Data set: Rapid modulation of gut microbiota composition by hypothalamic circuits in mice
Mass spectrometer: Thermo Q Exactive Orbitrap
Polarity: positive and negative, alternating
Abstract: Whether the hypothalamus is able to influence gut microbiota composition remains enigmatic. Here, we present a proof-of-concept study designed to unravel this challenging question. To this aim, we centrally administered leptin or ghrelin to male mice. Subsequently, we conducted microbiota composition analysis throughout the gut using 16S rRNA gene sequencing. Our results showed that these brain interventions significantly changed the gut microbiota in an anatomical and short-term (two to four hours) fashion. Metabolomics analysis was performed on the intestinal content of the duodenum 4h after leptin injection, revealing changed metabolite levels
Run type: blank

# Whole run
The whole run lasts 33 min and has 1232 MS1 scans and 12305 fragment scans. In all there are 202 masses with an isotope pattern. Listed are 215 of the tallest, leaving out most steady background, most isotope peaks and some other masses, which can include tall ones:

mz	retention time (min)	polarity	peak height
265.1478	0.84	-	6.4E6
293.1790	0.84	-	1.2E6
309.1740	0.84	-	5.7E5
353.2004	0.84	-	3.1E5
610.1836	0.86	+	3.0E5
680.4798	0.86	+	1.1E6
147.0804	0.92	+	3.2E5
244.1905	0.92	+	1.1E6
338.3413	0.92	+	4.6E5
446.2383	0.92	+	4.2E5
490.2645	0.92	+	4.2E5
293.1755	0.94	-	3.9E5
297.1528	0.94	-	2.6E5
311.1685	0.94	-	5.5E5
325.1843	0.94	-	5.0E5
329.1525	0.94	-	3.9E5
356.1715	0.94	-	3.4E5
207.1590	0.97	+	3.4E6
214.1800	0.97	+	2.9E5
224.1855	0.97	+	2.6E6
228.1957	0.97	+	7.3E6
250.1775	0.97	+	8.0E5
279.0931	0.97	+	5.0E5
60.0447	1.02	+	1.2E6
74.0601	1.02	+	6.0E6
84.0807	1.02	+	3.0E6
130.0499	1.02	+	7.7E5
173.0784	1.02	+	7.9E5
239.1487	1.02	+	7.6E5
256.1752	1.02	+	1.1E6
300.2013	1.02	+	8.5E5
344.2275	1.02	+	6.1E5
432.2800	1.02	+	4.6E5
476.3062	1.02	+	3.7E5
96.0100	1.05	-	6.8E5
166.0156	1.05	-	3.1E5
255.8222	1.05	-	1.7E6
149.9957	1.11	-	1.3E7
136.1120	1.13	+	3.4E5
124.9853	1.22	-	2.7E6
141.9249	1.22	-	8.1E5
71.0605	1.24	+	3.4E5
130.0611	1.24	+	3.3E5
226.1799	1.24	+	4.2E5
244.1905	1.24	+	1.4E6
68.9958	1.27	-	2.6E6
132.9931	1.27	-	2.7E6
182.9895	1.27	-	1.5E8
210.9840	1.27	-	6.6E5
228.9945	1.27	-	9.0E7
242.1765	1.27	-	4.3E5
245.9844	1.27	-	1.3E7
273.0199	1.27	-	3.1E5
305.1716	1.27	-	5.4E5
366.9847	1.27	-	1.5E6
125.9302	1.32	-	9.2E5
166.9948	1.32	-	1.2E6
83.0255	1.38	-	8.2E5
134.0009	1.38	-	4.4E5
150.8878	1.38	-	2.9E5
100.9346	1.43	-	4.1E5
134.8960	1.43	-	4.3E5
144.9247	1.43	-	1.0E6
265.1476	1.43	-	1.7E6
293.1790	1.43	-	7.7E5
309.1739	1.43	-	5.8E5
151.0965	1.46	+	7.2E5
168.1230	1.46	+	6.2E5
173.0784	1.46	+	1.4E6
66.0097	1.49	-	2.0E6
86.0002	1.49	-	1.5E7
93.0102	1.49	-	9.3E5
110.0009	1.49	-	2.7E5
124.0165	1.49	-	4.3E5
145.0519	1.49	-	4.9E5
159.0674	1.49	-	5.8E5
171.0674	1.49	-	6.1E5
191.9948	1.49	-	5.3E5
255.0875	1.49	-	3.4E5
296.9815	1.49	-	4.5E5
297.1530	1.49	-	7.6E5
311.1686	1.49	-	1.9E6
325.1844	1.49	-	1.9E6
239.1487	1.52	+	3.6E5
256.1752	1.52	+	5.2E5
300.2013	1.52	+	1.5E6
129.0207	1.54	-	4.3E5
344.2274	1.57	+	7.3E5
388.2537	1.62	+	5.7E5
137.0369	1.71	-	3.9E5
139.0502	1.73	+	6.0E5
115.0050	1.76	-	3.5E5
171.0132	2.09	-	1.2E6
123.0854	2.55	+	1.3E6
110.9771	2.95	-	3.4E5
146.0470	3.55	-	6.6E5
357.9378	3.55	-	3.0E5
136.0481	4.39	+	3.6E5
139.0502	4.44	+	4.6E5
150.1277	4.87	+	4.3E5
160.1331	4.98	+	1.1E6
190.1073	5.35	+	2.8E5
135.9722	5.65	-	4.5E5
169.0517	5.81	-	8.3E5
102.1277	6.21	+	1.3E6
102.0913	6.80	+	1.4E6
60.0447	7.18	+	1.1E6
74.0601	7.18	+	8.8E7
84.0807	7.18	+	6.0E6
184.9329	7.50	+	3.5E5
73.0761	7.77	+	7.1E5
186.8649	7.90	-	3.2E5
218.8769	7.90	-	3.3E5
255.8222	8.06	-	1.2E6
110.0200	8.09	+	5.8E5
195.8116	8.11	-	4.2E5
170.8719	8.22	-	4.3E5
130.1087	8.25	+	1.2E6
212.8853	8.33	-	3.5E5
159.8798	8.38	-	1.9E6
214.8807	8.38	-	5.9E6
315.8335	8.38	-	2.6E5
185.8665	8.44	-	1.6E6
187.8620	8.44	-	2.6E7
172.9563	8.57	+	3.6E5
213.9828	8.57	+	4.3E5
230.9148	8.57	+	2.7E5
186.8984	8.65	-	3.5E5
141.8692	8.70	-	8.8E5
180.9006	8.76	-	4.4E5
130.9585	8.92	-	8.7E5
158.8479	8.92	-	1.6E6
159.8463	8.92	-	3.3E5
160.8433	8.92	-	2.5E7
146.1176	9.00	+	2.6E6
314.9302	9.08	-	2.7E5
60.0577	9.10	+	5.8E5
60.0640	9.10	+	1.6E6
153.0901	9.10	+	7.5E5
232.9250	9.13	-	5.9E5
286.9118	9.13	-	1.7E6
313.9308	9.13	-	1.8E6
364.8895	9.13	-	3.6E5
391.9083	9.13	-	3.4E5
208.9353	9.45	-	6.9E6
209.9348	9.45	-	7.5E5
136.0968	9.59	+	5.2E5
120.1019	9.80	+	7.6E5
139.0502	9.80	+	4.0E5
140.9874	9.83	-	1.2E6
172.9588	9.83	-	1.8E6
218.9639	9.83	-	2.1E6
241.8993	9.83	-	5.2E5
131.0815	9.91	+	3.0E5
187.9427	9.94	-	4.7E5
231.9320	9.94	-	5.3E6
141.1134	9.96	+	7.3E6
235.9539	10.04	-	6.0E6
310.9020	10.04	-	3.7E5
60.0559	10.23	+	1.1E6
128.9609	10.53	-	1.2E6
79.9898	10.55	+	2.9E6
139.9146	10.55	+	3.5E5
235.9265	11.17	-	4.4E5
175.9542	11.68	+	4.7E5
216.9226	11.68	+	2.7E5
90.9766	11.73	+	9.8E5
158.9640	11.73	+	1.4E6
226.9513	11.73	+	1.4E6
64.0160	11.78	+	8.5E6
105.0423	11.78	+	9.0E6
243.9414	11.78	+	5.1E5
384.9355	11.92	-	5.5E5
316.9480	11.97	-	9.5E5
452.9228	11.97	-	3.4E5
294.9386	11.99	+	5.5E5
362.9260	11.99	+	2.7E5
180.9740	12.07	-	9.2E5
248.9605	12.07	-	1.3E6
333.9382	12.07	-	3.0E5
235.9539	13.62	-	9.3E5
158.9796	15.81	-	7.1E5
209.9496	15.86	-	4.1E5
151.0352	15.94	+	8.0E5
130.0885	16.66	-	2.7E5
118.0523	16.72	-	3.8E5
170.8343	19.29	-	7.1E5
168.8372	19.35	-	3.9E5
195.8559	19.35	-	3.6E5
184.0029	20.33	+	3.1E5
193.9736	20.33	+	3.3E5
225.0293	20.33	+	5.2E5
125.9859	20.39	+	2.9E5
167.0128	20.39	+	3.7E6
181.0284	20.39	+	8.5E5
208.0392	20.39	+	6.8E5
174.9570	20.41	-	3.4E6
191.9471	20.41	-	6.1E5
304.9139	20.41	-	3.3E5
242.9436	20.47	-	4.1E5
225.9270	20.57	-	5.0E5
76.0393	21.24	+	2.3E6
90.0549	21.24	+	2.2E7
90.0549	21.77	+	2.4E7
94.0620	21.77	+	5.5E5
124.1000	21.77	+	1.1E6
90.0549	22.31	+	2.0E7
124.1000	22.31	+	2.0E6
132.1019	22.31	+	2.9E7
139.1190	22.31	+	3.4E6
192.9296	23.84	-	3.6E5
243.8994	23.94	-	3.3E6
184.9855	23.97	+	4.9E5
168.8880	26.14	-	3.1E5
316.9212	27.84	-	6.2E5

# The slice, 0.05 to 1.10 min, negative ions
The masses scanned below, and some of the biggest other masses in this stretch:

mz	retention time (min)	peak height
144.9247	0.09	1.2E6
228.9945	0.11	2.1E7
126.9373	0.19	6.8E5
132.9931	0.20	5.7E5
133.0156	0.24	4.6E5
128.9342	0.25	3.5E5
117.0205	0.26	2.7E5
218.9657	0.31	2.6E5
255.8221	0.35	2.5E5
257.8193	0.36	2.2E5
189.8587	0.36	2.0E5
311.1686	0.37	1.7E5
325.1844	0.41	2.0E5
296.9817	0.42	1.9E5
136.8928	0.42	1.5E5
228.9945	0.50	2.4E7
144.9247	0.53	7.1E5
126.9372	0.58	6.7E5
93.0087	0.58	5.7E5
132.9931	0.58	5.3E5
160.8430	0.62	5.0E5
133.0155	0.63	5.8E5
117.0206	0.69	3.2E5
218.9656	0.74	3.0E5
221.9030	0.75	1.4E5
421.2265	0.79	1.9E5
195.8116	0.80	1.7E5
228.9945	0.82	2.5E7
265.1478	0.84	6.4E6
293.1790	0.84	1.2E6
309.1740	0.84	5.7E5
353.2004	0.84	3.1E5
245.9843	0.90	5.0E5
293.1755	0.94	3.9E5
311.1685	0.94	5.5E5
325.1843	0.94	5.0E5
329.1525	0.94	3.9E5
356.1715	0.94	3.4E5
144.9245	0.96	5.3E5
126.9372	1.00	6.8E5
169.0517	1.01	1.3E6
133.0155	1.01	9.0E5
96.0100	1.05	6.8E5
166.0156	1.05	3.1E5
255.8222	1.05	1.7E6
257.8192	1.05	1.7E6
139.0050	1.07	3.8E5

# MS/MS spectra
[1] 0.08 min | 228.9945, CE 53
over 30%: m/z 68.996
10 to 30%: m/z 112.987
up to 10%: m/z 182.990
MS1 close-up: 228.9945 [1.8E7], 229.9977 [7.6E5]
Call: Ion formula probably C4H3F6O4-. Estimated probability 0.84.
Peak assignments:
- 68.996: CF3-
- 182.990: C3HF6O2-

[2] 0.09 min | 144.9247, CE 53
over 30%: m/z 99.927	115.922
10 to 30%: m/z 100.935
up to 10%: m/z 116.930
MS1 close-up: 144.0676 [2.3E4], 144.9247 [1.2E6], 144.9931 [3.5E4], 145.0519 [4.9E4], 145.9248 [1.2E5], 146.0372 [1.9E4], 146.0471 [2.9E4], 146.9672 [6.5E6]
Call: Reads as inorganic or metal-containing ion. Estimated probability 0.80.

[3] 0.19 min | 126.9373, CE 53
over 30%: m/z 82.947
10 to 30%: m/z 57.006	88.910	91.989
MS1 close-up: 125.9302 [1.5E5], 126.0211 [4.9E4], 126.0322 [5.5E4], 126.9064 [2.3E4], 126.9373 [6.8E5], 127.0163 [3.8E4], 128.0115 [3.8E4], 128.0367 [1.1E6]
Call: Reads as inorganic or metal-containing ion. Estimated probability 0.65.

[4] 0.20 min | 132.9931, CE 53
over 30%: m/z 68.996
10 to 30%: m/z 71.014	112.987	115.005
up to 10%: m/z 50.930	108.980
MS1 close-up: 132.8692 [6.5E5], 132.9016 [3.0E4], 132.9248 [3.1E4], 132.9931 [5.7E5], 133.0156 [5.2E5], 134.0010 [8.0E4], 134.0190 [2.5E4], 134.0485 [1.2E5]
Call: Unassigned. The spectrum may be mixed.

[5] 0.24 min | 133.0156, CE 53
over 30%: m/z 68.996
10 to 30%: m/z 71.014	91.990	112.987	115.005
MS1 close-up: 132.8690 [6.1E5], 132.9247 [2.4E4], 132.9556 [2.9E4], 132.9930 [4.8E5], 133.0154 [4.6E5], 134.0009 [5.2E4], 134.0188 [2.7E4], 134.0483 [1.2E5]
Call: Ion formula probably C5HN4O-. A better scan would help confirm this. Much of the strong signal is not assigned to this ion. The spectrum may be mixed.

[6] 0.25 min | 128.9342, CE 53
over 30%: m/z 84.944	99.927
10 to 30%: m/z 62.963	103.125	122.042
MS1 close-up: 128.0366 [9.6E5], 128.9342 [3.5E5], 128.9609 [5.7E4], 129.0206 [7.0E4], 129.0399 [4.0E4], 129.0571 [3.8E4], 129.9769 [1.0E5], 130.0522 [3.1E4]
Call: Reads as inorganic or metal-containing ion. Estimated probability 0.65.

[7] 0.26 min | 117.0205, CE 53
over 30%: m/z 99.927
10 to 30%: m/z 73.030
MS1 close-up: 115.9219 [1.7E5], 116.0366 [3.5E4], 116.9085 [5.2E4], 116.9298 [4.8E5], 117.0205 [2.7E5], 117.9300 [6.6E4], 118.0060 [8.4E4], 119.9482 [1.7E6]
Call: Reads as inorganic or metal-containing ion. A better scan would help confirm this. Estimated probability 0.78. The spectrum may be mixed.

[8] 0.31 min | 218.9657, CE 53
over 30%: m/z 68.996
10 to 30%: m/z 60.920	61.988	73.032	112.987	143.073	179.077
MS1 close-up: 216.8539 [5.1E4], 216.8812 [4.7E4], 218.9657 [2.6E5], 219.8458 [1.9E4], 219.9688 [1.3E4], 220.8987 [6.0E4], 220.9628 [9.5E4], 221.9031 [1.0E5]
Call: Ion formula probably C3H2ClF6O2-. A better scan would help confirm this.

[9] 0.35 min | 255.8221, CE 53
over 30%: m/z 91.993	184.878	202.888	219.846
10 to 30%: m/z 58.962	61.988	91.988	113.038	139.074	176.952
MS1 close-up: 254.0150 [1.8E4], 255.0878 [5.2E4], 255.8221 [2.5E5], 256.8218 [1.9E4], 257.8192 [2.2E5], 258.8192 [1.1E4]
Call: Reads as inorganic or metal-containing ion. Estimated probability 0.80.

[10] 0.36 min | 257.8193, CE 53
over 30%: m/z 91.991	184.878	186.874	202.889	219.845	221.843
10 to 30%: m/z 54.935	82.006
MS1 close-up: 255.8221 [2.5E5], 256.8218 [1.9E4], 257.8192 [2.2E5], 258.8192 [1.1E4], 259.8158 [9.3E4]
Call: Reads as inorganic or metal-containing ion. Estimated probability 0.80.

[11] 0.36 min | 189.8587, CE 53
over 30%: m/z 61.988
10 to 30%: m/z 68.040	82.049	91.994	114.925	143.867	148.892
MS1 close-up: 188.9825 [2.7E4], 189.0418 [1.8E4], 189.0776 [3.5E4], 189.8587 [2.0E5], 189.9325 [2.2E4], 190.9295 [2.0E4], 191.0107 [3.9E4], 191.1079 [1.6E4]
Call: Reads as inorganic or metal-containing ion. A better scan would help confirm this. Estimated probability 0.78.

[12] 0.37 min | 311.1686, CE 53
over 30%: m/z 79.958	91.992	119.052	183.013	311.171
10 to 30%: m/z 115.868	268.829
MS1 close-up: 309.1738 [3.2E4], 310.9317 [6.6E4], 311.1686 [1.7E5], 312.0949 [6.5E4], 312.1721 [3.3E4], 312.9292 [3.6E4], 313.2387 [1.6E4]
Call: C17H27O3S-; most likely C17H28O3S as [M-H]-. No structure assigned. Estimated probability 0.93. Class: Benzene and substituted derivatives. A better scan would help confirm this.
Structure candidates for C17H28O3S [M-H]-, most likely first:
- C11-LAS, CCCCCCC(CCCC)c1ccc(S(=O)(=O)O)cc1 10%
- 4-undecan-3-ylbenzenesulfonic acid, CCCCCCCCC(CC)c1ccc(S(=O)(=O)O)cc1 6%
- 4-undecan-6-ylbenzenesulfonic acid, CCCCCC(CCCCC)c1ccc(S(=O)(=O)O)cc1 5%
- 4-undecan-4-ylbenzenesulfonic acid, CCCCCCCC(CCC)c1ccc(S(=O)(=O)O)cc1 (in silico) 4%
- not listed 75%
Peak assignments:
- 183.013: C8H7O3S-
- 311.171: C17H27O3S- (precursor)

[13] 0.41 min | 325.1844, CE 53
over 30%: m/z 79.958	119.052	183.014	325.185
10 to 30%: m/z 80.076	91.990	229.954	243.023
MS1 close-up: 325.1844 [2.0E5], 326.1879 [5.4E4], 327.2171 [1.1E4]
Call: The ion is C18H29O3S-. A better scan would help confirm this.

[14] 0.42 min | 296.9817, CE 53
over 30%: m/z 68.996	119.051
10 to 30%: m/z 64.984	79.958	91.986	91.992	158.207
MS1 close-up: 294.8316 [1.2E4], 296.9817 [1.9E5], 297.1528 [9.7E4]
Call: Ion formula probably C5H4F6NaO6-. This ion alone may not settle the call. Estimated probability 0.88.

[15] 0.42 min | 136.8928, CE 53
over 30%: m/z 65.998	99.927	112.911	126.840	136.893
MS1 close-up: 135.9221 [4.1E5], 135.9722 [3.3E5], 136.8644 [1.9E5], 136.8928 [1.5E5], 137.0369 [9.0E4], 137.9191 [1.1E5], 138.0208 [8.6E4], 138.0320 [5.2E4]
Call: Reads as inorganic or metal-containing ion. Estimated probability 0.65. The spectrum may be mixed.

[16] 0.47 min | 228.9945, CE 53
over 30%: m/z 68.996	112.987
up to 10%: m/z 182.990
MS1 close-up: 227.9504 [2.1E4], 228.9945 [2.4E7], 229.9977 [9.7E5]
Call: Ion formula probably C4H3F6O4-. Estimated probability 0.84.
Peak assignments:
- 68.996: CF3-
- 182.990: C3HF6O2-

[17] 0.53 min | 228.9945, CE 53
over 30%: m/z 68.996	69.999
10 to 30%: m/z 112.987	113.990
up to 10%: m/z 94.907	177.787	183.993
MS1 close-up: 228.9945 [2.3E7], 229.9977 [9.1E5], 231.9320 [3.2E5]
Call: The ion is C4H3F6O4-. Estimated probability 0.96. Class: Organooxygen compounds. A better scan would help confirm this.
Peak assignments:
- 68.996: CF3-

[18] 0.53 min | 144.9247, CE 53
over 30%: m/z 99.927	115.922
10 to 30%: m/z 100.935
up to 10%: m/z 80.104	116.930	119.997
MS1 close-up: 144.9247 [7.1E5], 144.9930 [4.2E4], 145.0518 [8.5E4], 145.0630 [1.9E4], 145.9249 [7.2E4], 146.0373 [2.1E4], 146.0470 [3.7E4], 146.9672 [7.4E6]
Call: Reads as inorganic or metal-containing ion. Estimated probability 0.80.

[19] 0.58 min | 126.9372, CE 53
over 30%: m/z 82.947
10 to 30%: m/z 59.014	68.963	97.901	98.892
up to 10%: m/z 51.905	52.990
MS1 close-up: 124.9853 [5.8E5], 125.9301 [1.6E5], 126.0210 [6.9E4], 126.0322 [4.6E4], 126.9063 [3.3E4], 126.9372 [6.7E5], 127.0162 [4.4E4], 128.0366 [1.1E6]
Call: Reads as inorganic or metal-containing ion. Estimated probability 0.65.

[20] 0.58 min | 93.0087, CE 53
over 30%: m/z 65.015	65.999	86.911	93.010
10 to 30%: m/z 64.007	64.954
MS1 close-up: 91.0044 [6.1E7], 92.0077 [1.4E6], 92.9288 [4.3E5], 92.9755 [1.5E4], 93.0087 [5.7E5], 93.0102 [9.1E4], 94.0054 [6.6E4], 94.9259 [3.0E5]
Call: Precursor loses HCN to 65.999, CO to 65.015.

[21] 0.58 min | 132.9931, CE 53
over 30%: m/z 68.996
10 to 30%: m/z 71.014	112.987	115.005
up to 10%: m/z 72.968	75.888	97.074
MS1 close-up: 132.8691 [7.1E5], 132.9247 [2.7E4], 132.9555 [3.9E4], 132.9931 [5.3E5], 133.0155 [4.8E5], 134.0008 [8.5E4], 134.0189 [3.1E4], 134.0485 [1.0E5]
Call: Unassigned. The spectrum may be mixed.

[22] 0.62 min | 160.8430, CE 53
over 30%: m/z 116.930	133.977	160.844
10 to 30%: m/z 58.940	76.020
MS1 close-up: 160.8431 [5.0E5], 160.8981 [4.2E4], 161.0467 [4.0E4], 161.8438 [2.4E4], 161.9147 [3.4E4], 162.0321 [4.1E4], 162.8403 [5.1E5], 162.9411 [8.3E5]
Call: Reads as inorganic or metal-containing ion. A better scan would help confirm this. Estimated probability 0.78.

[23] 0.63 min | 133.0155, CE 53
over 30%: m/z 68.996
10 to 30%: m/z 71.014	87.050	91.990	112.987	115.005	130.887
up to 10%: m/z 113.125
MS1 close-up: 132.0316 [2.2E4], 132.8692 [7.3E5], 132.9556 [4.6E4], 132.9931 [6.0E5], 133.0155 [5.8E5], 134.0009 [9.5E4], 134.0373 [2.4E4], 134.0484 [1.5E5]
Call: Ion formula probably C5HN4O-. A better scan would help confirm this. Much of the strong signal is not assigned to this ion. The spectrum may be mixed.

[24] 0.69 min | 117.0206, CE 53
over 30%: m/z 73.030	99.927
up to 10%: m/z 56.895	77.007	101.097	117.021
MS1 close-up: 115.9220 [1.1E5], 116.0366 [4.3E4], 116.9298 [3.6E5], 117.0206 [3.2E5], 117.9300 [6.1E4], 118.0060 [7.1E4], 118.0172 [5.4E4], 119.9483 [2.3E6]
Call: Reads as inorganic or metal-containing ion. A better scan would help confirm this. Estimated probability 0.78. The spectrum may be mixed.

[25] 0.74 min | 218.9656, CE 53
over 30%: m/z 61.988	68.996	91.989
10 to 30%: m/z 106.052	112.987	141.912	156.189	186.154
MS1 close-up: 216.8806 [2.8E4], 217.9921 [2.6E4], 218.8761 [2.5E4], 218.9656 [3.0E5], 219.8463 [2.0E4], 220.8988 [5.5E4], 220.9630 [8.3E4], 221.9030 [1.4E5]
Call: Ion formula probably C3H2ClF6O2-. A better scan would help confirm this. Much of the strong signal is not assigned to this ion.

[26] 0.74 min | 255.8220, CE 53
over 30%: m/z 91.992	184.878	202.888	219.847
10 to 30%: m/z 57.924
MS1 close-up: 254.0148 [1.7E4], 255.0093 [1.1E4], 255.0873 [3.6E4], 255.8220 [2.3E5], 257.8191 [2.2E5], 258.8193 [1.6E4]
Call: Reads as inorganic or metal-containing ion. Estimated probability 0.65.

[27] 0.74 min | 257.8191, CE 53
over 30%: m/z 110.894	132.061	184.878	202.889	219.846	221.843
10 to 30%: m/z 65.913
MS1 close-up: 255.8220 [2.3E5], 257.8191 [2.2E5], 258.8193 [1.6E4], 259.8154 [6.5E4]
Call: Reads as inorganic or metal-containing ion. Estimated probability 0.80.

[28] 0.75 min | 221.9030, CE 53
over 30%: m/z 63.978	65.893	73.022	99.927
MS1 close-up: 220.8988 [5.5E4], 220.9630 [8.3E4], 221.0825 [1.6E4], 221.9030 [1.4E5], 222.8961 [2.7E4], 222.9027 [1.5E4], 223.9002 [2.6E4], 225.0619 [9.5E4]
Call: Reads as inorganic or metal-containing ion. Estimated probability 0.65.

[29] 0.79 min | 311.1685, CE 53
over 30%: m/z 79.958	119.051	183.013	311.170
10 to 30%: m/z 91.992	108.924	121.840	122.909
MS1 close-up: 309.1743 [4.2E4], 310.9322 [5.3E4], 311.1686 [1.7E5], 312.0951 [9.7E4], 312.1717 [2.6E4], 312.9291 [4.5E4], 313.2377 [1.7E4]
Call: C17H27O3S-; most likely C17H28O3S as [M-H]-. No structure assigned. Estimated probability 0.93. Class: Benzene and substituted derivatives. A better scan would help confirm this.
Structure candidates for C17H28O3S [M-H]-, most likely first:
- C11-LAS, CCCCCCC(CCCC)c1ccc(S(=O)(=O)O)cc1 10%
- 4-undecan-3-ylbenzenesulfonic acid, CCCCCCCCC(CC)c1ccc(S(=O)(=O)O)cc1 6%
- 4-undecan-6-ylbenzenesulfonic acid, CCCCCC(CCCCC)c1ccc(S(=O)(=O)O)cc1 5%
- 4-undecan-4-ylbenzenesulfonic acid, CCCCCCCC(CCC)c1ccc(S(=O)(=O)O)cc1 (in silico) 4%
- not listed 75%
Peak assignments:
- 119.051: C8H7O-
- 183.013: C8H7O3S-
- 311.170: C17H27O3S- (precursor)

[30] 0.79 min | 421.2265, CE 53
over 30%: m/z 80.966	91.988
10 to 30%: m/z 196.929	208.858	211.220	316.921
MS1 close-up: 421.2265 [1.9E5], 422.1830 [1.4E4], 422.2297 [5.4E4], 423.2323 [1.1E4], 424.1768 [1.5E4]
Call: [M-H]- of C20H38O7S; best candidate, uncertain: Docusate, CCCCC(CC)COC(=O)CC(C(=O)OCC(CC)CCCC)S(=O)(=O)O. Much of the strong signal is not assigned to this ion.

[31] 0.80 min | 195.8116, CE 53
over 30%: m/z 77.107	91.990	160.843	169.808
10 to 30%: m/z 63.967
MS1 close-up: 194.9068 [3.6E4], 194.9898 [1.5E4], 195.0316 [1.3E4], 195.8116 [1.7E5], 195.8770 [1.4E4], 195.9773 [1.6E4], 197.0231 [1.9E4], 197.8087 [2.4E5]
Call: Reads as inorganic or metal-containing ion. Estimated probability 0.65.

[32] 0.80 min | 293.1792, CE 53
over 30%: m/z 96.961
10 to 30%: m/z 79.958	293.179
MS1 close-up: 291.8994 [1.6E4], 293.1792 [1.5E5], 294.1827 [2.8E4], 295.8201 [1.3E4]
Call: [M-H]- of C14H30O4S; a weak lead is Myristyl sulfate, CCCCCCCCCCCCCCOS(=O)(=O)O or something close to it. Estimated probability 0.62. Class: Organic sulfuric acids and derivatives. A better scan would help confirm this.
Structure candidates for C14H30O4S [M-H]-, most likely first:
- Myristyl sulfate, CCCCCCCCCCCCCCOS(=O)(=O)O 42%
- sodium-tetradecyl-sulfate, CCCCC(CC)CCC(CC(C)C)OS(=O)(=O)O 13%
- 7-methyltridecyl hydrogen sulfate, CCCCCCC(C)CCCCCCOS(=O)(=O)O 6%
- 5-methyltridecyl hydrogen sulfate, CCCCCCCCC(C)CCCCOS(=O)(=O)O 4%
- 6-methyltridecyl hydrogen sulfate, CCCCCCCC(C)CCCCCOS(=O)(=O)O 4%
- not listed 31%
Peak assignments:
- 96.961: HO4S-
- 293.179: C14H29O4S- (precursor)

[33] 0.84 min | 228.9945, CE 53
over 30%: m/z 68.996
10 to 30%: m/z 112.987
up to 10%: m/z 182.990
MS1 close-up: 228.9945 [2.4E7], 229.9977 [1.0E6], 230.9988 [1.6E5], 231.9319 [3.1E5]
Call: Ion formula probably C4H3F6O4-. Estimated probability 0.84.
Peak assignments:
- 68.996: CF3-
- 182.990: C3HF6O2-

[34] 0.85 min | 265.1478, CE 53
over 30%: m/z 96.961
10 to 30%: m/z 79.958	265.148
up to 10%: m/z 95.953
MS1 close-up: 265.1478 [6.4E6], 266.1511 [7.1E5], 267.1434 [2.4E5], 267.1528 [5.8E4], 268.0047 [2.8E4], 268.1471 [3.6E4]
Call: Reads as inorganic or metal-containing ion. A better scan would help confirm this. Estimated probability 0.78.

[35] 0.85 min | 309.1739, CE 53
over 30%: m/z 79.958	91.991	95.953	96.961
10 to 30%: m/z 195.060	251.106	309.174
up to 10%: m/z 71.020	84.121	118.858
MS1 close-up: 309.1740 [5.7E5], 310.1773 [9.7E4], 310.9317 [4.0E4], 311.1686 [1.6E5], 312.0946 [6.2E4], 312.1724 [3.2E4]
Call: [M-H]- of C14H30O5S; a weak lead is C12-ae1s (tentative), CCCCCCCCCCCCOCCOS(=O)(=O)O or something close to it. Estimated probability 0.63. Class: Organic sulfuric acids and derivatives.
Peak assignments:
- 96.961: HO4S-
- 309.174: C14H29O5S- (precursor)

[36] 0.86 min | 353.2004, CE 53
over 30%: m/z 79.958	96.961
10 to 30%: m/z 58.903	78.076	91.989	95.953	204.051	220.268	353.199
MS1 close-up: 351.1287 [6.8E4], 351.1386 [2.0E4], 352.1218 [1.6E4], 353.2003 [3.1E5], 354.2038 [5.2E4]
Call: [M+CH3COO]- of C14H30O4S; a weak lead is Myristyl sulfate, CCCCCCCCCCCCCCOS(=O)(=O)O or something close to it. This ion alone may not settle the call. Estimated probability 0.62.
Peak assignments:
- 96.961: HO4S-
- 353.199: C16H33O6S- (precursor)

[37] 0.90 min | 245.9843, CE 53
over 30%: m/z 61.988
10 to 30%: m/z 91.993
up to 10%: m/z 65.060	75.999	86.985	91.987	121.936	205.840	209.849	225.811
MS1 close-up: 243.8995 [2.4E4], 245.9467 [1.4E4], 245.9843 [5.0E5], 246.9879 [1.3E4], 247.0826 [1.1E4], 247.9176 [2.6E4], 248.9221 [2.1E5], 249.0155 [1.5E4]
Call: Tentative formulas, best first: C4H9NO7PS-, score 0.37.

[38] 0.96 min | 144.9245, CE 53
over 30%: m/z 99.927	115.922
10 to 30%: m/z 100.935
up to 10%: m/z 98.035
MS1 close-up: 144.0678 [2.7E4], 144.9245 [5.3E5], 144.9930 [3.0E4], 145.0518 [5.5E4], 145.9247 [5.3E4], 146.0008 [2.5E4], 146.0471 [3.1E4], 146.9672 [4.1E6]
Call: Reads as inorganic or metal-containing ion. Estimated probability 0.80.

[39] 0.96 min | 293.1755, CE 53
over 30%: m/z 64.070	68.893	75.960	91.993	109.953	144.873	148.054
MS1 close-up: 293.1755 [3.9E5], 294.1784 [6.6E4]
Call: Ion formula probably C17H25O4-. Much of the strong signal is not assigned to this ion.

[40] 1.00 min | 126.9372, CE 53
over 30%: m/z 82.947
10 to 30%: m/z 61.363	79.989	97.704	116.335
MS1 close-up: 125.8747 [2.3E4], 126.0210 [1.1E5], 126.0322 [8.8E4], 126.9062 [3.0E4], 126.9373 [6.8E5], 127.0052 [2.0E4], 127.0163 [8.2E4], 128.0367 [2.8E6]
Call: Reads as inorganic or metal-containing ion. A better scan would help confirm this. Estimated probability 0.78.

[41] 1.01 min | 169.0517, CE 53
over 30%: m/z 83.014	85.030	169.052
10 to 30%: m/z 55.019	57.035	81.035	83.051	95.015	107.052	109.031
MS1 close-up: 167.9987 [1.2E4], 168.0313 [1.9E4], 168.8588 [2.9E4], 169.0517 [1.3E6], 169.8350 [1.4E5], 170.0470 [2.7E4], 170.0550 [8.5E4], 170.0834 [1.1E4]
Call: Precursor loses C2H4O2 to 109.031, C3H2O3 to 83.051.

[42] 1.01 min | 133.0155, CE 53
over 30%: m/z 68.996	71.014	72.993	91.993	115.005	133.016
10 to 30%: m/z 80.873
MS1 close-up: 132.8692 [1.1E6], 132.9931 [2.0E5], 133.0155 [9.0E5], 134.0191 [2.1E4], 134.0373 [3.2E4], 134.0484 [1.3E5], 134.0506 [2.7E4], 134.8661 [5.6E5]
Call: Precursor loses H2O to 115.005. The spectrum may be mixed.

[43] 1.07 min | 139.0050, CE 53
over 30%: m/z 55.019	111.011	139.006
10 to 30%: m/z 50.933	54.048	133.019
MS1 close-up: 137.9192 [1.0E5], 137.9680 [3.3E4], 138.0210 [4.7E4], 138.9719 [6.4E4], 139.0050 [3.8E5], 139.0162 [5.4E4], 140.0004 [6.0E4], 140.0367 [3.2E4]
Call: Precursor loses CO to 111.011.

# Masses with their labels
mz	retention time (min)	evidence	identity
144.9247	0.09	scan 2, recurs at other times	probably an inorganic or metal-containing ion (perhaps background, or a peak's tail)
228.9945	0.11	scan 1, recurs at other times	tentatively C4H3F6O4- (perhaps background, or a peak's tail)
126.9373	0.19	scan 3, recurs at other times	probably an inorganic or metal-containing ion (perhaps background, or a peak's tail)
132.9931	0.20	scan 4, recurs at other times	unlabelled (perhaps background, or a peak's tail)
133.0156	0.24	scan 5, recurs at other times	tentatively C5HN4O- (the spectrum may be mixed) (perhaps background, or a peak's tail)
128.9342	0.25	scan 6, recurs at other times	probably an inorganic or metal-containing ion (perhaps background, or a peak's tail)
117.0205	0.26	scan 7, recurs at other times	probably an inorganic or metal-containing ion (perhaps background, or a peak's tail)
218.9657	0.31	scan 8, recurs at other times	tentatively C3H2ClF6O2- (perhaps background, or a peak's tail)
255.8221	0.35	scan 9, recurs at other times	probably an inorganic or metal-containing ion (perhaps background, or a peak's tail)
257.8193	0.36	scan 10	probably an inorganic or metal-containing ion
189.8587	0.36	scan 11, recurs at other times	probably an inorganic or metal-containing ion (perhaps background, or a peak's tail)
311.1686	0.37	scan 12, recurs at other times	probably C17H28O3S [M-H]- (perhaps background, or a peak's tail)
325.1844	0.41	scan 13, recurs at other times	probably C18H29O3S- (perhaps background, or a peak's tail)
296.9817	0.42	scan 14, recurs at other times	tentatively C5H4F6NaO6- (perhaps background, or a peak's tail)
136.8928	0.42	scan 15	probably an inorganic or metal-containing ion
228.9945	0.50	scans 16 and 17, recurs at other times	tentatively C4H3F6O4- (perhaps background, or a peak's tail)
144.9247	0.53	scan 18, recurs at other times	probably an inorganic or metal-containing ion (perhaps background, or a peak's tail)
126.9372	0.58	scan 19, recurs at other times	probably an inorganic or metal-containing ion (perhaps background, or a peak's tail)
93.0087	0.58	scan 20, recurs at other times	unlabelled (perhaps background, or a peak's tail)
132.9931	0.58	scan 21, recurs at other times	unlabelled (perhaps background, or a peak's tail)
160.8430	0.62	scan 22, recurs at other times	probably an inorganic or metal-containing ion (perhaps background, or a peak's tail)
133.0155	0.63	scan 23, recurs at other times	tentatively C5HN4O- (the spectrum may be mixed) (perhaps background, or a peak's tail)
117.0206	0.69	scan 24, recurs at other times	probably an inorganic or metal-containing ion (perhaps background, or a peak's tail)
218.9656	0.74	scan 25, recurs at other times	tentatively C3H2ClF6O2- (the spectrum may be mixed) (perhaps background, or a peak's tail)
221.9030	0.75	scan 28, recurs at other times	probably an inorganic or metal-containing ion (perhaps background, or a peak's tail)
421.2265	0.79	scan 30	tentatively Docusate, C20H38O7S [M-H]- (the spectrum may be mixed), usually a lab contaminant
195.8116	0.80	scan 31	probably an inorganic or metal-containing ion
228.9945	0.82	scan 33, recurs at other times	tentatively C4H3F6O4- (perhaps background, or a peak's tail)
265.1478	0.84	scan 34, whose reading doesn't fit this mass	unlabelled
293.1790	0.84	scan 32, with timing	probably [M-H]- of the molecule that gives 353.2004 (tentatively Myristyl sulfate or an isomer), usually a lab contaminant
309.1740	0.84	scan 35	tentatively C12-ae1s (tentative) or an isomer, C14H30O5S [M-H]-, usually a lab contaminant
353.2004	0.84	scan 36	tentatively Myristyl sulfate or an isomer, C14H30O4S [M+CH3COO]-, usually a lab contaminant
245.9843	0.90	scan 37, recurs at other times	unlabelled (perhaps background, or a peak's tail)
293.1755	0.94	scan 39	tentatively C17H25O4- (the spectrum may be mixed), which with 329.1525 and 356.1715 fits [M-H]- of C17H26O4
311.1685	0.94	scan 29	probably C17H28O3S [M-H]-
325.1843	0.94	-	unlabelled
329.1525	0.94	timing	probably [M+Cl]- of the molecule that gives 293.1755 (tentatively C17H26O4)
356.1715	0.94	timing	probably [M+NO3]- of the molecule that gives 293.1755 (tentatively C17H26O4)
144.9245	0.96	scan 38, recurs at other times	probably an inorganic or metal-containing ion (perhaps background, or a peak's tail)
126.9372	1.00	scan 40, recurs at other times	probably an inorganic or metal-containing ion (perhaps background, or a peak's tail)
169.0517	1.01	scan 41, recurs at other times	unlabelled (perhaps background, or a peak's tail)
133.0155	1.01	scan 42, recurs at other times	unlabelled (perhaps background, or a peak's tail)
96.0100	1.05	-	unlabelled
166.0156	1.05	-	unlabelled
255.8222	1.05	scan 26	probably an inorganic or metal-containing ion
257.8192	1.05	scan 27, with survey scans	probably an isotope peak of 255.8222
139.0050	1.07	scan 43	unlabelled

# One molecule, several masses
- At 0.84 min, 2 masses probably come from one molecule, tentatively Myristyl sulfate or an isomer (C14H30O4S), usually a lab contaminant: 353.2004 [M+CH3COO]- and 293.1790 [M-H]-.
- At 0.94 min, 3 masses probably come from one molecule, C17H26O4: 293.1755 [M-H]-, 329.1525 [M+Cl]- and 356.1715 [M+NO3]-.